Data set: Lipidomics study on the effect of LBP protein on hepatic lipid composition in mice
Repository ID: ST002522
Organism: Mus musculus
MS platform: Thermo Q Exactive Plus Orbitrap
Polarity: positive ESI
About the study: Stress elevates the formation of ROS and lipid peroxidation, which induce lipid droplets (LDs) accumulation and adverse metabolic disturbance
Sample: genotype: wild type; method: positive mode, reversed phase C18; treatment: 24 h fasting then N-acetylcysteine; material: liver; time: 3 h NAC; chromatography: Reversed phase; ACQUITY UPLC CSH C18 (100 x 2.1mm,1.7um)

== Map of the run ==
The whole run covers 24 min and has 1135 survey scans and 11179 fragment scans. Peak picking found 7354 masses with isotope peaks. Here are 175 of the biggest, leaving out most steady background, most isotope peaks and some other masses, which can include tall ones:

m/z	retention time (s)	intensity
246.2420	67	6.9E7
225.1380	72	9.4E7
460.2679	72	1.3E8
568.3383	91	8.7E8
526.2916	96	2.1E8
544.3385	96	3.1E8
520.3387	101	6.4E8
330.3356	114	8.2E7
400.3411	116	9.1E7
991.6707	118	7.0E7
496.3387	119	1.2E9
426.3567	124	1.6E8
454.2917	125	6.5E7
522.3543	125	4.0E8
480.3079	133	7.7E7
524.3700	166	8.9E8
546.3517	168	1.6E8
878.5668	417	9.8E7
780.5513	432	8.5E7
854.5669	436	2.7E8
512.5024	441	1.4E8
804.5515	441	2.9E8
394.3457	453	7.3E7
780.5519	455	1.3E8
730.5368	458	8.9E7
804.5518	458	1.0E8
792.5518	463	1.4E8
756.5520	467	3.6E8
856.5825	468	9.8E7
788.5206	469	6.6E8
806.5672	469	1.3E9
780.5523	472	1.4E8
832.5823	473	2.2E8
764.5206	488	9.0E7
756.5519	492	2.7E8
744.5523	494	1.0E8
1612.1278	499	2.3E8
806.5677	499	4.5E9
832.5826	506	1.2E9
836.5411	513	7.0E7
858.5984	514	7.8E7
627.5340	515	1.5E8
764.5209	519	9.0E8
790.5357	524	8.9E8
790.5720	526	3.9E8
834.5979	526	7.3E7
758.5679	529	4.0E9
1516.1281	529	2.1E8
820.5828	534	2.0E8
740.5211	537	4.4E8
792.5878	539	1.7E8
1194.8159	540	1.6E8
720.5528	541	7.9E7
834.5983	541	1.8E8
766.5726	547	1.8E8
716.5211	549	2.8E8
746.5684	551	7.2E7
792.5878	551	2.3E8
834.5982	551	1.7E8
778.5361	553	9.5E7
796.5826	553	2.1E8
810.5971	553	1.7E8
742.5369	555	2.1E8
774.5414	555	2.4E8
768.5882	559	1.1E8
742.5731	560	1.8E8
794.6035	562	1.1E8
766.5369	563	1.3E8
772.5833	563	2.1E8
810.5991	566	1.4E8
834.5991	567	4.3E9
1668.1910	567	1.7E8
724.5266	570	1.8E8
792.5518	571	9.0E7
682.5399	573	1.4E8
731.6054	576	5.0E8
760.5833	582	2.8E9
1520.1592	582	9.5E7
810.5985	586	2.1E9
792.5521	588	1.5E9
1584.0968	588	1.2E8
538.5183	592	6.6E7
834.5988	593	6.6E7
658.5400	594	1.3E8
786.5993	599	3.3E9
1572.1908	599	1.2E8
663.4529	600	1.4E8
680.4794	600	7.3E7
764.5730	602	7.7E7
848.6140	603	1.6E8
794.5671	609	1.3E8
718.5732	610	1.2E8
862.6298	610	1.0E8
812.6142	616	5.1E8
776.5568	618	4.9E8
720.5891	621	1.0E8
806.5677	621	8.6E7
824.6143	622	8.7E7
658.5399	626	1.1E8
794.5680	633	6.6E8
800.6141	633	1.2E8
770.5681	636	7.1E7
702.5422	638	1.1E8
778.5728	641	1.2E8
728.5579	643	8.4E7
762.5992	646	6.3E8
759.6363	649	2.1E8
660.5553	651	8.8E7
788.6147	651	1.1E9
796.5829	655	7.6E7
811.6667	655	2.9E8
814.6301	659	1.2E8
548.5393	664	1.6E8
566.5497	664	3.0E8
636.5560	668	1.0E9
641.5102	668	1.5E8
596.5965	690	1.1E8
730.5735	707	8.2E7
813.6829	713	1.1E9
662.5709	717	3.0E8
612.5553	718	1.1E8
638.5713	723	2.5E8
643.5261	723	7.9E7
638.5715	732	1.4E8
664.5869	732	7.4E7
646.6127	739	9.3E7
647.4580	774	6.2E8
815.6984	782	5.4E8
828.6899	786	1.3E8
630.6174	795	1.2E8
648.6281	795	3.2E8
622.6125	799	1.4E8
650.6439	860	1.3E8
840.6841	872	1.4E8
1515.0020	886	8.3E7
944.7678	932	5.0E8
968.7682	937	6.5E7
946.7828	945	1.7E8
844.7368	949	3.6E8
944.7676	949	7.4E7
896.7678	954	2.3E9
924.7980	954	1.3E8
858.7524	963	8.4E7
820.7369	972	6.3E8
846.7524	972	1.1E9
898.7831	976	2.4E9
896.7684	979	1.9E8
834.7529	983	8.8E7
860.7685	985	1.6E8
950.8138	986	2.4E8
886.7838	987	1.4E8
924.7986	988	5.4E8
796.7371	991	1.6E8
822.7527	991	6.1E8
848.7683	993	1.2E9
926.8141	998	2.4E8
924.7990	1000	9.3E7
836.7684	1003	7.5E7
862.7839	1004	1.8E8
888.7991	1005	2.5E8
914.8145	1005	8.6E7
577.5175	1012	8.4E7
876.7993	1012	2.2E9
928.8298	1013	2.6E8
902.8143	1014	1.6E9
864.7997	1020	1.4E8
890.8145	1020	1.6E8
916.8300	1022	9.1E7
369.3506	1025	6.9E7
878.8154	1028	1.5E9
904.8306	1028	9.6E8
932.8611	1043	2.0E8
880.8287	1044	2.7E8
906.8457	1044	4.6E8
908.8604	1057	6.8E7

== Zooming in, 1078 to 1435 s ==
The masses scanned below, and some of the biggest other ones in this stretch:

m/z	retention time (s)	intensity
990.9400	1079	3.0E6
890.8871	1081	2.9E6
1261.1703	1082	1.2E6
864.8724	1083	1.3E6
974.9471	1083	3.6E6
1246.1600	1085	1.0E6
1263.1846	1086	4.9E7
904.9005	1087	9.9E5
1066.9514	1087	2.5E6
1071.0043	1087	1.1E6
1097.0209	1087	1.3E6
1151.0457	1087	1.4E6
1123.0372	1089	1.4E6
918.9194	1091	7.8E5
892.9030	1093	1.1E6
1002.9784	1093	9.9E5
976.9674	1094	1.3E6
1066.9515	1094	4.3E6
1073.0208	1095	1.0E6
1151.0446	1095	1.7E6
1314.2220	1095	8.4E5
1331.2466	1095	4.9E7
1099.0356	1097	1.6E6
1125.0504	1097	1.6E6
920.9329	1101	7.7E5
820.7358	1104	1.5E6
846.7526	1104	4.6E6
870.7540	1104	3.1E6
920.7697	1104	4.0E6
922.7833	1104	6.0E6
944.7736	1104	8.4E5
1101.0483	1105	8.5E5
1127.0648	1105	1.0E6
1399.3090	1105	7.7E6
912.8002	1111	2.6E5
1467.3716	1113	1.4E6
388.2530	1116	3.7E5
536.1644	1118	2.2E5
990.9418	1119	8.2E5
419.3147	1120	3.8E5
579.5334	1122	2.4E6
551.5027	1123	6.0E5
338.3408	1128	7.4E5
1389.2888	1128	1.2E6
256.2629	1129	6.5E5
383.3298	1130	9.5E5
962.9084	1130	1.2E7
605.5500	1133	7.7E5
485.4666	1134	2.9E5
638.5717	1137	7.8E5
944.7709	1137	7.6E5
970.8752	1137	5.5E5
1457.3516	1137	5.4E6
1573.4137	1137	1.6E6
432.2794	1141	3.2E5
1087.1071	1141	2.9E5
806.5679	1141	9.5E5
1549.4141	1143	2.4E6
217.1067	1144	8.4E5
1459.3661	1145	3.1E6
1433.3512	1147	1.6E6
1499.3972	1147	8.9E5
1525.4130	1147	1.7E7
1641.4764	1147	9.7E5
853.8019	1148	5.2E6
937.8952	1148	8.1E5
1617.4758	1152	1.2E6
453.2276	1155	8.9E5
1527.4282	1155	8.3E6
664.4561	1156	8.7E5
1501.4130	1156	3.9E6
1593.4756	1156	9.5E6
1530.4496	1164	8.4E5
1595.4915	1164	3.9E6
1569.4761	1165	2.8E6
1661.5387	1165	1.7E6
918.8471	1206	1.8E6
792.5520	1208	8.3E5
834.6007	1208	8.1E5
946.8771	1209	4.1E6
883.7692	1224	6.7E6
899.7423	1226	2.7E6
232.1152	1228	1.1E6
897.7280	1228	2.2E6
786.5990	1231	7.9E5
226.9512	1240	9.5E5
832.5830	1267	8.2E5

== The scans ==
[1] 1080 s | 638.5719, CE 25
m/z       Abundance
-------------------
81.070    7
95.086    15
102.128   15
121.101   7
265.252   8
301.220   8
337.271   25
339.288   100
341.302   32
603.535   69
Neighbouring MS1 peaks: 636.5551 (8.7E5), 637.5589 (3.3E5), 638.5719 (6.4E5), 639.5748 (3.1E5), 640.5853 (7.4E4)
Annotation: The ion is best explained as C39H76NO5+.
Fragment ions:
  81.070 C6H9+
  95.086 C7H11+
  121.101 C9H13+
  265.252 C18H33O+
  603.535 C39H71O4+ (loss of H2O + NH3)

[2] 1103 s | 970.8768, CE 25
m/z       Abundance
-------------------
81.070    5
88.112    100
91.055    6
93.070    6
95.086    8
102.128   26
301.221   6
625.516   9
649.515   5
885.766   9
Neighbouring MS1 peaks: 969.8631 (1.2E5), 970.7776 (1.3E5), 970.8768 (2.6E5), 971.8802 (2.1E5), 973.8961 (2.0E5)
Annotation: Tentative composition C60H117NNaO6+. This ion alone may not settle the call.
Fragment ions:
  81.070 C6H9+
  88.112 C5H14N+
  91.055 C7H7+
  93.070 C7H9+
  95.086 C7H11+
  102.128 C6H16N+

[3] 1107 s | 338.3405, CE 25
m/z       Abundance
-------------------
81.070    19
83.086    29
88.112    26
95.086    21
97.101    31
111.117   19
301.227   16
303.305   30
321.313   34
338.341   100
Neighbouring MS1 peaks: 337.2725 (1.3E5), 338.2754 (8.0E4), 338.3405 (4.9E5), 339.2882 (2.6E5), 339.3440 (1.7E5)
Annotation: Composition C22H44NO+; not identified further. Likely class: Fatty Acyls.
Fragment ions:
  81.070 C6H9+
  83.086 C6H11+
  88.112 C5H14N+
  95.086 C7H11+
  97.101 C7H13+
  111.117 C8H15+
  303.305 C22H39+ (loss of H2O + NH3)
  338.341 C22H44NO+ precursor

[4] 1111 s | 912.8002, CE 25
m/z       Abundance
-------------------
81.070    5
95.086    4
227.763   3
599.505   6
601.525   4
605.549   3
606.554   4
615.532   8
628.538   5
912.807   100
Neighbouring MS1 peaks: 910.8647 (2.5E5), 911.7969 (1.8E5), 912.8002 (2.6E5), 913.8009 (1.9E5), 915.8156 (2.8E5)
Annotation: Composition C58H106NO6+; not identified further. Likely class: Glycerolipids.
Fragment ions:
  81.070 C6H9+
  95.086 C7H11+
  599.505 C39H67O4+
  605.549 C39H73O4+
  912.807 C58H106NO6+ precursor

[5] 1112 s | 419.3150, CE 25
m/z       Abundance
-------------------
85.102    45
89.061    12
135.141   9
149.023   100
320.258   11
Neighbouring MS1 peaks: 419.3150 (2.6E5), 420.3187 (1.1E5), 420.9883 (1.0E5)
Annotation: [M+H]+ of C26H42O4; probably Diisononyl phthalate, CC(C)CCCCCCOC(=O)c1ccccc1C(=O)OCCCCCCC(C)C or a near isomer. Likely class: Benzene and substituted derivatives.
Ranked candidates for C26H42O4 [M+H]+:
  Diisononyl phthalate, CC(C)CCCCCCOC(=O)c1ccccc1C(=O)OCCCCCCC(C)C, p=0.38
  Dinonyl phthalate, CCCCCCCCCOC(=O)c1ccccc1C(=O)OCCCCCCCCC, p=0.10
  Octyl decyl phthalate, CCCCCCCCCCOC(=O)c1ccccc1C(=O)OCCCCCCCC, p=0.08
  2-(16-methylheptadecoxycarbonyl)benzoic acid, CC(C)CCCCCCCCCCCCCCCOC(=O)c1ccccc1C(=O)O, p=0.04
  not listed, p=0.40
Fragment ions:
  85.102 C6H13+
  149.023 C8H5O3+

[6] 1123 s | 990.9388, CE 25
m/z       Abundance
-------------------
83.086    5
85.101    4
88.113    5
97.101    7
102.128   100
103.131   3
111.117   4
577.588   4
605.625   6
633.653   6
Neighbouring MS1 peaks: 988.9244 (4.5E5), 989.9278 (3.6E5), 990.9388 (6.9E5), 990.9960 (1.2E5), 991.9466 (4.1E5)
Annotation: Tentative composition C63H124NO6+. This spectrum alone may not be enough to confirm it.
Fragment ions:
  83.086 C6H11+
  97.101 C7H13+
  605.625 C41H81O2+
  633.653 C43H85O2+

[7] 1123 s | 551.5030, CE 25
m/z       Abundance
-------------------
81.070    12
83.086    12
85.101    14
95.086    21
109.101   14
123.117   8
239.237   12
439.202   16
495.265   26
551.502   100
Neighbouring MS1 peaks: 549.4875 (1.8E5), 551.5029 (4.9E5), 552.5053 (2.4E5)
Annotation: Composition C35H67O4+; not identified further. Likely class: Glycerolipids.
Fragment ions:
  81.070 C6H9+
  83.086 C6H11+
  85.101 C6H13+
  95.086 C7H11+
  109.101 C8H13+
  123.117 C9H15+
  239.237 C16H31O+
  551.502 C35H67O4+ precursor

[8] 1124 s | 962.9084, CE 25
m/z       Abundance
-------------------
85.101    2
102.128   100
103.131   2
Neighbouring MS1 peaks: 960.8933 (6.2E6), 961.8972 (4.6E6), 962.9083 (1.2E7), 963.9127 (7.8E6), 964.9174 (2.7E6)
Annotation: Tentative composition C61H120NO6+.

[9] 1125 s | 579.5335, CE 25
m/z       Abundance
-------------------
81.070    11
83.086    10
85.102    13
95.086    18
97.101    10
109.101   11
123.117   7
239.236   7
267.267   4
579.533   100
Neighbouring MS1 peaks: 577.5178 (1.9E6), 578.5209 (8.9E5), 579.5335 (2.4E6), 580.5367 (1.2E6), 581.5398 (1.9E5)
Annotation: Ion C37H71O4+, likely [M+H-H2O]+ of C37H72O5; structure open. Likely class: Glycerolipids.
Fragment ions:
  81.070 C6H9+
  83.086 C6H11+
  85.102 C6H13+
  95.086 C7H11+
  97.101 C7H13+
  109.101 C8H13+
  123.117 C9H15+
  579.533 C37H71O4+ precursor

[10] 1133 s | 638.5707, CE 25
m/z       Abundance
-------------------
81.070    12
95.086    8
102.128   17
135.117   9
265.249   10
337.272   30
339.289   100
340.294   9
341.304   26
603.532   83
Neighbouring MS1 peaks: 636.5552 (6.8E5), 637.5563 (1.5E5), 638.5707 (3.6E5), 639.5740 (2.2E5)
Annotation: Tentative composition C39H76NO5+. This spectrum alone may not be enough to confirm it.

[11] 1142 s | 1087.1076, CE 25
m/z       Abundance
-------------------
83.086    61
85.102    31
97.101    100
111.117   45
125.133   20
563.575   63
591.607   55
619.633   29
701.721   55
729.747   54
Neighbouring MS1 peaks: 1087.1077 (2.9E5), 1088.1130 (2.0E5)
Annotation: Small ions: 125.133 C9H17+, 111.117 C8H15+, 97.101 C7H13+, 85.102 C6H13+, 83.086 C6H11+.

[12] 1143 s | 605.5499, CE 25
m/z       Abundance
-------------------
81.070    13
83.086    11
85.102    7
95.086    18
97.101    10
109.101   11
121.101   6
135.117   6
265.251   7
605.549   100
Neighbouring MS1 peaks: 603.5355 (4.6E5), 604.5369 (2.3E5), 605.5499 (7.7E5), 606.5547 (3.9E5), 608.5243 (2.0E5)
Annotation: Composition C39H73O4+; not identified further. Likely class: Glycerolipids.
Fragment ions:
  81.070 C6H9+
  83.086 C6H11+
  85.102 C6H13+
  95.086 C7H11+
  97.101 C7H13+
  109.101 C8H13+
  121.101 C9H13+
  135.117 C10H15+
  605.549 C39H73O4+ precursor

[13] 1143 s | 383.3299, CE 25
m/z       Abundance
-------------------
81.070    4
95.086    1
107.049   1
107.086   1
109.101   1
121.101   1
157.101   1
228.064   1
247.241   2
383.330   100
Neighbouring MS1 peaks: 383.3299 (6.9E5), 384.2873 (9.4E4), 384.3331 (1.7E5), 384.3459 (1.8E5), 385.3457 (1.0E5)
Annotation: Composition C27H43O+; not identified further. Likely class: Steroids and steroid derivatives.
Ranked candidates for C27H42O [M+H]+:
  3,5-cholestadien-7-one, CC(C)CCCC(C)C1CCC2C3C(=O)C=C4C=CCCC4(C)C3CCC12C, p=0.26
  CC(C)CCCC(C)C1CCC2C3=CC=C4CC(=O)CCC4(C)C3CCC21C, p=0.25
  not listed, p=0.49
Fragment ions:
  81.070 C6H9+
  95.086 C7H11+
  107.049 C7H7O+
  107.086 C8H11+
  109.101 C8H13+
  121.101 C9H13+
  157.101 C12H13+
  383.330 C27H43O+ precursor

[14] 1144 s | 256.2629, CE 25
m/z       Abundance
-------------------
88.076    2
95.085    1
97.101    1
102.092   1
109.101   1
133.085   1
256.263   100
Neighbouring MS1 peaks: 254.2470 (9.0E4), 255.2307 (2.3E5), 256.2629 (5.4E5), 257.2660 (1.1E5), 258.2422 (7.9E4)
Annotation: Composition C16H34NO+; not identified further.
Fragment ions:
  88.076 C4H10NO+
  95.085 C7H11+
  97.101 C7H13+
  102.092 C5H12NO+
  109.101 C8H13+
  256.263 C16H34NO+ precursor

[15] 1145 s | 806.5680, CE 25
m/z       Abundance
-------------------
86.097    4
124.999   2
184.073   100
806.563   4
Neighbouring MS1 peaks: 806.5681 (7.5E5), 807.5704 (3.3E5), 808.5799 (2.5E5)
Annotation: Lipid PC 38:6 (C46H80NO8P, [M+H]+); chains and positions are not fixed.
Fragment ions:
  86.097 C5H12N+
  184.073 C5H15NO4P+
  806.563 C46H81NO8P+ precursor

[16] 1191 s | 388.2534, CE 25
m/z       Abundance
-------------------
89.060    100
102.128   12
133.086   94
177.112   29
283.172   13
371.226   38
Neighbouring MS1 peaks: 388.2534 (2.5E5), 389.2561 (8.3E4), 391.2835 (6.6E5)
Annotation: [M+NH4]+ of C16H34O9: Octaethylene glycol, OCCOCCOCCOCCOCCOCCOCCOCCO, or an isomer much like it. Likely class: Organooxygen compounds.
Ranked candidates for C16H34O9 [M+NH4]+:
  Octaethylene glycol, OCCOCCOCCOCCOCCOCCOCCOCCO, p=0.45
  not listed, p=0.55
Fragment ions:
  89.060 C4H9O2+
  133.086 C6H13O3+
  177.112 C8H17O4+

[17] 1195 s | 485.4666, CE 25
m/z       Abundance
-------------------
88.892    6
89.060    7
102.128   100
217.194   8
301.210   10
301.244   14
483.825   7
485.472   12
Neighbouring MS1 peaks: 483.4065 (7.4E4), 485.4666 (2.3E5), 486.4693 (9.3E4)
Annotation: Small ions: 102.128 C6H16N+, 89.060 C4H9O2+. Candidate ion formulas, none certain: C29H61N2O3+, score 0.11.

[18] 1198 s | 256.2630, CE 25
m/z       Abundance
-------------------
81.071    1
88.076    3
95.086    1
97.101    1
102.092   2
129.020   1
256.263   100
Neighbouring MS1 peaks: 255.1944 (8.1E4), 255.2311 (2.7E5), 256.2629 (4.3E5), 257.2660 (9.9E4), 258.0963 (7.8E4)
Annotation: Composition C16H34NO+; not identified further. Likely class: Fatty Acyls.
Fragment ions:
  81.071 C6H9+
  88.076 C4H10NO+
  95.086 C7H11+
  97.101 C7H13+
  102.092 C5H12NO+
  256.263 C16H34NO+ precursor

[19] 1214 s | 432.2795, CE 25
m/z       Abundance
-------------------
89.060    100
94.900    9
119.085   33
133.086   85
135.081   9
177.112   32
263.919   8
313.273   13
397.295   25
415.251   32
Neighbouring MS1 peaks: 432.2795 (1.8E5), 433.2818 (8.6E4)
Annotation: Small ions: 135.081 C9H11O+, 119.085 C9H11+, 89.060 C4H9O2+. Commonly read as 89.060 (polyethylene glycol unit), though other structures fit.

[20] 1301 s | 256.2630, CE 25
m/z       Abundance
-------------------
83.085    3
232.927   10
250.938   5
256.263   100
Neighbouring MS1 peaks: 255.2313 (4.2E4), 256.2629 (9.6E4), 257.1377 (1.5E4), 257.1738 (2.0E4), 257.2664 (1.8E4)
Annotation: Tentative composition C16H34NO+. This spectrum alone may not be enough to confirm it.

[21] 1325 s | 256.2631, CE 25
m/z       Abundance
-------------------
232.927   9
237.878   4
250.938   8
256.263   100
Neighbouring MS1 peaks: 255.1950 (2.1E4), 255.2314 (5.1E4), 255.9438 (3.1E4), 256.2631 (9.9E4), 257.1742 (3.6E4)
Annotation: Tentative composition C16H34NO+.

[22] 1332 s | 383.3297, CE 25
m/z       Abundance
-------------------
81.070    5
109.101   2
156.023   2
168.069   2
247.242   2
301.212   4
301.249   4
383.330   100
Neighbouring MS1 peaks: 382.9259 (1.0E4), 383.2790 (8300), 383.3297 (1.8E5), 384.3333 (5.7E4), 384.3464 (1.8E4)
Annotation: Tentative composition C27H43O+.

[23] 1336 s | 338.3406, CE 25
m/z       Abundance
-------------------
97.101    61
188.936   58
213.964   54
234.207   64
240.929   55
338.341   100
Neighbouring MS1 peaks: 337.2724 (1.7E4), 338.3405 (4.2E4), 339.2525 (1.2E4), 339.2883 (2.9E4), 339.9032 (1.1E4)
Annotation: Tentative composition C22H44NO+. Much of the strong signal is not assigned to this ion.

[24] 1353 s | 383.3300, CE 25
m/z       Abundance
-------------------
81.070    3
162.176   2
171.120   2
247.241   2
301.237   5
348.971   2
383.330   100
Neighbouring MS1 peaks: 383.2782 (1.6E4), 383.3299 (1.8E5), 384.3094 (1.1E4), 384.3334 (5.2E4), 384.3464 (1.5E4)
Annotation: Composition C27H43O+; not identified further. This scan alone may not settle the call.

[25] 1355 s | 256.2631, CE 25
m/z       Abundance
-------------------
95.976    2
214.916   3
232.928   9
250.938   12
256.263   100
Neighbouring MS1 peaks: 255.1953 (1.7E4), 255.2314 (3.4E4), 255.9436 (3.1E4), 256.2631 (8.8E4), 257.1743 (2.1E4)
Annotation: Tentative composition C16H34NO+. This spectrum alone may not be enough to confirm it.

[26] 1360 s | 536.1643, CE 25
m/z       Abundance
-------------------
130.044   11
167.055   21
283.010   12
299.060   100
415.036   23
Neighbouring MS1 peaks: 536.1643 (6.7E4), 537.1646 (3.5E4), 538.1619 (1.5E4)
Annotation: Likely siloxane background ion. This scan alone may not settle the call.

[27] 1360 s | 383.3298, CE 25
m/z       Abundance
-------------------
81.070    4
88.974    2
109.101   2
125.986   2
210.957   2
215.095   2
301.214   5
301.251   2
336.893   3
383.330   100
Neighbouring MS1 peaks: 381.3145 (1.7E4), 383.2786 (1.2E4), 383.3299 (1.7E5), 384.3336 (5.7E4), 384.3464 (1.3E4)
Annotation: Composition C27H43O+; not identified further. This scan alone may not settle the call.

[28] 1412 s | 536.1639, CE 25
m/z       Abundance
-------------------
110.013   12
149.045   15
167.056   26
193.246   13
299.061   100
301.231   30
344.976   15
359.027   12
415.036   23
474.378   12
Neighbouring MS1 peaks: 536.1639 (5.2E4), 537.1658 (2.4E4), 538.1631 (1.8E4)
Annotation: Likely siloxane background ion.

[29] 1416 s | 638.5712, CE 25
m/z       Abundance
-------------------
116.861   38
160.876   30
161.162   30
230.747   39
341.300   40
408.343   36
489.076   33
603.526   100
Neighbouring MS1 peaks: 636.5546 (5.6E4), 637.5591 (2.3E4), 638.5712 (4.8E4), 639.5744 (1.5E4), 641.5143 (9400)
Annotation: Tentative composition C39H76NO5+. Much of the strong signal is not assigned to this ion.

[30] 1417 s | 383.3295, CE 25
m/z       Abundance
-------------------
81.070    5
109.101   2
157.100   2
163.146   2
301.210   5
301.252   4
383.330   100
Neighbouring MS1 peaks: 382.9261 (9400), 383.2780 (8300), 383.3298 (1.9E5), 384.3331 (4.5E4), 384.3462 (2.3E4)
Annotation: Tentative composition C27H43O+.
Ranked candidates for C27H42O [M+H]+:
  3,5-cholestadien-7-one, CC(C)CCCC(C)C1CCC2C3C(=O)C=C4C=CCCC4(C)C3CCC12C, p=0.09
  CC(C=CC1CC1C)C1CCC2C3CCC4=CC(O)CCC4(C)C3CCC12C, p=0.09
  CC(C)CCCC(C)C1CCC2C3C(C=O)=C4C=CCCC4(C)C3CCC12C, p=0.05
  7-dehydrodesmosterol, CC(C)=CCCC(C)C1CCC2C3=CC=C4CC(O)CCC4(C)C3CCC21C, p=0.05
  not listed, p=0.72
Fragment ions:
  81.070 C6H9+
  109.101 C8H13+
  301.252 C21H33O+ (loss of C6H10)
  383.330 C27H43O+ precursor

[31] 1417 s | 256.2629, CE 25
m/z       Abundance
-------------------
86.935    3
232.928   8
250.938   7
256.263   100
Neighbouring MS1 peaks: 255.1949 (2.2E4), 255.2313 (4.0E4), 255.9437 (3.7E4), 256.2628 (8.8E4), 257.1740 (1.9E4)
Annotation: Tentative composition C16H34NO+.

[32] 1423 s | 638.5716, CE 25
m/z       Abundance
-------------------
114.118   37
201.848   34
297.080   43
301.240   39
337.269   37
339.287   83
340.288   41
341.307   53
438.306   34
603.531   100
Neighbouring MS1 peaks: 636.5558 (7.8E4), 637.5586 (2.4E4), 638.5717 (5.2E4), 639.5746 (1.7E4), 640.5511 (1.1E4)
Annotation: Tentative composition C39H76NO5+.

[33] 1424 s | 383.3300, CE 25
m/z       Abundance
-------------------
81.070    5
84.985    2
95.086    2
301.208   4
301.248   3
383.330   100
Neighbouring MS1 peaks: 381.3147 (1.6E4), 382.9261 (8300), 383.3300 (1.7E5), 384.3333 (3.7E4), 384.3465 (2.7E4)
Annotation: Composition C27H43O+; not identified further. This scan alone may not settle the call.

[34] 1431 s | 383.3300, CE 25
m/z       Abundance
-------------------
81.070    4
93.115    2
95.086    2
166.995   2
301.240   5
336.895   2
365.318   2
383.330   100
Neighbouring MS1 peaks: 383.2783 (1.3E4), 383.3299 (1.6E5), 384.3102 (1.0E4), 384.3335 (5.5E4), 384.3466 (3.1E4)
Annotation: Tentative composition C27H43O+.

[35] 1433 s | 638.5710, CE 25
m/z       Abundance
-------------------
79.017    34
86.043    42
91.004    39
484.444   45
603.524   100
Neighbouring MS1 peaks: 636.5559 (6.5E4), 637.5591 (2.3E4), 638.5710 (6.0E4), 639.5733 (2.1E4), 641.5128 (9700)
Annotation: Composition C39H76NO5+; not identified further. This scan alone may not settle the call.

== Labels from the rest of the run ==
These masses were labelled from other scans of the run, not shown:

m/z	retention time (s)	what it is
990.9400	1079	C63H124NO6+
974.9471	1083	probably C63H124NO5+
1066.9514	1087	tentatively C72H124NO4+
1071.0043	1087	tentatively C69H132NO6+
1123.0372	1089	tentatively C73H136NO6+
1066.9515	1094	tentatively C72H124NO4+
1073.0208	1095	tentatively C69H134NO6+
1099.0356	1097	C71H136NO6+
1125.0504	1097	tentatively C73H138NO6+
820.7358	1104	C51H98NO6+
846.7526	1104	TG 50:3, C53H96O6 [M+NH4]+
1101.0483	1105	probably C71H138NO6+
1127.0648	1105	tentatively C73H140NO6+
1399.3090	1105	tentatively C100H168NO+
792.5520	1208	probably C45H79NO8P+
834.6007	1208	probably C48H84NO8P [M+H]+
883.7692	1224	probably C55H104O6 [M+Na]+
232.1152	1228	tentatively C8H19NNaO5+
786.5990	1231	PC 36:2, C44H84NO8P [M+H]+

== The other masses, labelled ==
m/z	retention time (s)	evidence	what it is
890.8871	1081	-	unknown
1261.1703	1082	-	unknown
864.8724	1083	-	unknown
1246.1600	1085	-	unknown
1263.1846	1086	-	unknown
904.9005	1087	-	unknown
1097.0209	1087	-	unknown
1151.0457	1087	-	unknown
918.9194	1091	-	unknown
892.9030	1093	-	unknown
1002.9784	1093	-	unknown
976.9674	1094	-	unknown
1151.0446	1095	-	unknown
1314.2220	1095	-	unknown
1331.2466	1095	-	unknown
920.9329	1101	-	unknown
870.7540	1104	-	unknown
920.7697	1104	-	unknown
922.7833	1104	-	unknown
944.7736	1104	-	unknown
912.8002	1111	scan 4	C58H106NO6+
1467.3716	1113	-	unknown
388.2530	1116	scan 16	Octaethylene glycol or an isomer, C16H34O9 [M+NH4]+, usually a lab contaminant
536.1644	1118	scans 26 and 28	probably a siloxane background ion
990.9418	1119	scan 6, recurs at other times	tentatively C63H124NO6+ (perhaps background, or a peak's tail)
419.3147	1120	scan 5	likely Diisononyl phthalate or an isomer, C26H42O4 [M+H]+, usually a lab contaminant
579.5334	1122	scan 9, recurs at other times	probably C37H72O5 [M+H-H2O]+ (perhaps background, or a peak's tail)
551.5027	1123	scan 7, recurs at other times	C35H67O4+ (perhaps background, or a peak's tail)
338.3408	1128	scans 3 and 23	C22H44NO+
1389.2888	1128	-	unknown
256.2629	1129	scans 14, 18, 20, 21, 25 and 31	C16H34NO+
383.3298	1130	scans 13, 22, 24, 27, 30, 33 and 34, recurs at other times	C27H43O+ (perhaps background, or a peak's tail)
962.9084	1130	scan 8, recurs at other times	tentatively C61H120NO6+ (perhaps background, or a peak's tail)
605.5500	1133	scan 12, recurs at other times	C39H73O4+ (perhaps background, or a peak's tail)
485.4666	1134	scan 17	unknown
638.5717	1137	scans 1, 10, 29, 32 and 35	C39H76NO5+
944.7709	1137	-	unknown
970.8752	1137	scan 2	tentatively C60H117NNaO6+
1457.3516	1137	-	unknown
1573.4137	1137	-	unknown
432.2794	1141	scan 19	unknown
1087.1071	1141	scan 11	unknown
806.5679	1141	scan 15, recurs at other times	PC 38:6, C46H80NO8P [M+H]+ (perhaps background, or a peak's tail)
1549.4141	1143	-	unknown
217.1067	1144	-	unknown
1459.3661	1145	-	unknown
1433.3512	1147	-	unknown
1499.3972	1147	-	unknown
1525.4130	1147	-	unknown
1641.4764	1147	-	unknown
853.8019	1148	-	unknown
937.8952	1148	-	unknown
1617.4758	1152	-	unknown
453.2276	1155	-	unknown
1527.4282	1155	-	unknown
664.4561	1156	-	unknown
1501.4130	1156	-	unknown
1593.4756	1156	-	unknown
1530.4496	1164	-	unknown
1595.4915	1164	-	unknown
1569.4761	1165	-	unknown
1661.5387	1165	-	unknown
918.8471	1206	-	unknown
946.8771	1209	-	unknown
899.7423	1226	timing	probably [M+K]+ of the molecule that gives 883.7692 (C55H104O6)
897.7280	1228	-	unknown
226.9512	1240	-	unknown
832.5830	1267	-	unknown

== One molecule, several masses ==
- At 1224 s, 2 masses probably come from one molecule, C55H104O6: 883.7692 [M+Na]+ and 899.7423 [M+K]+.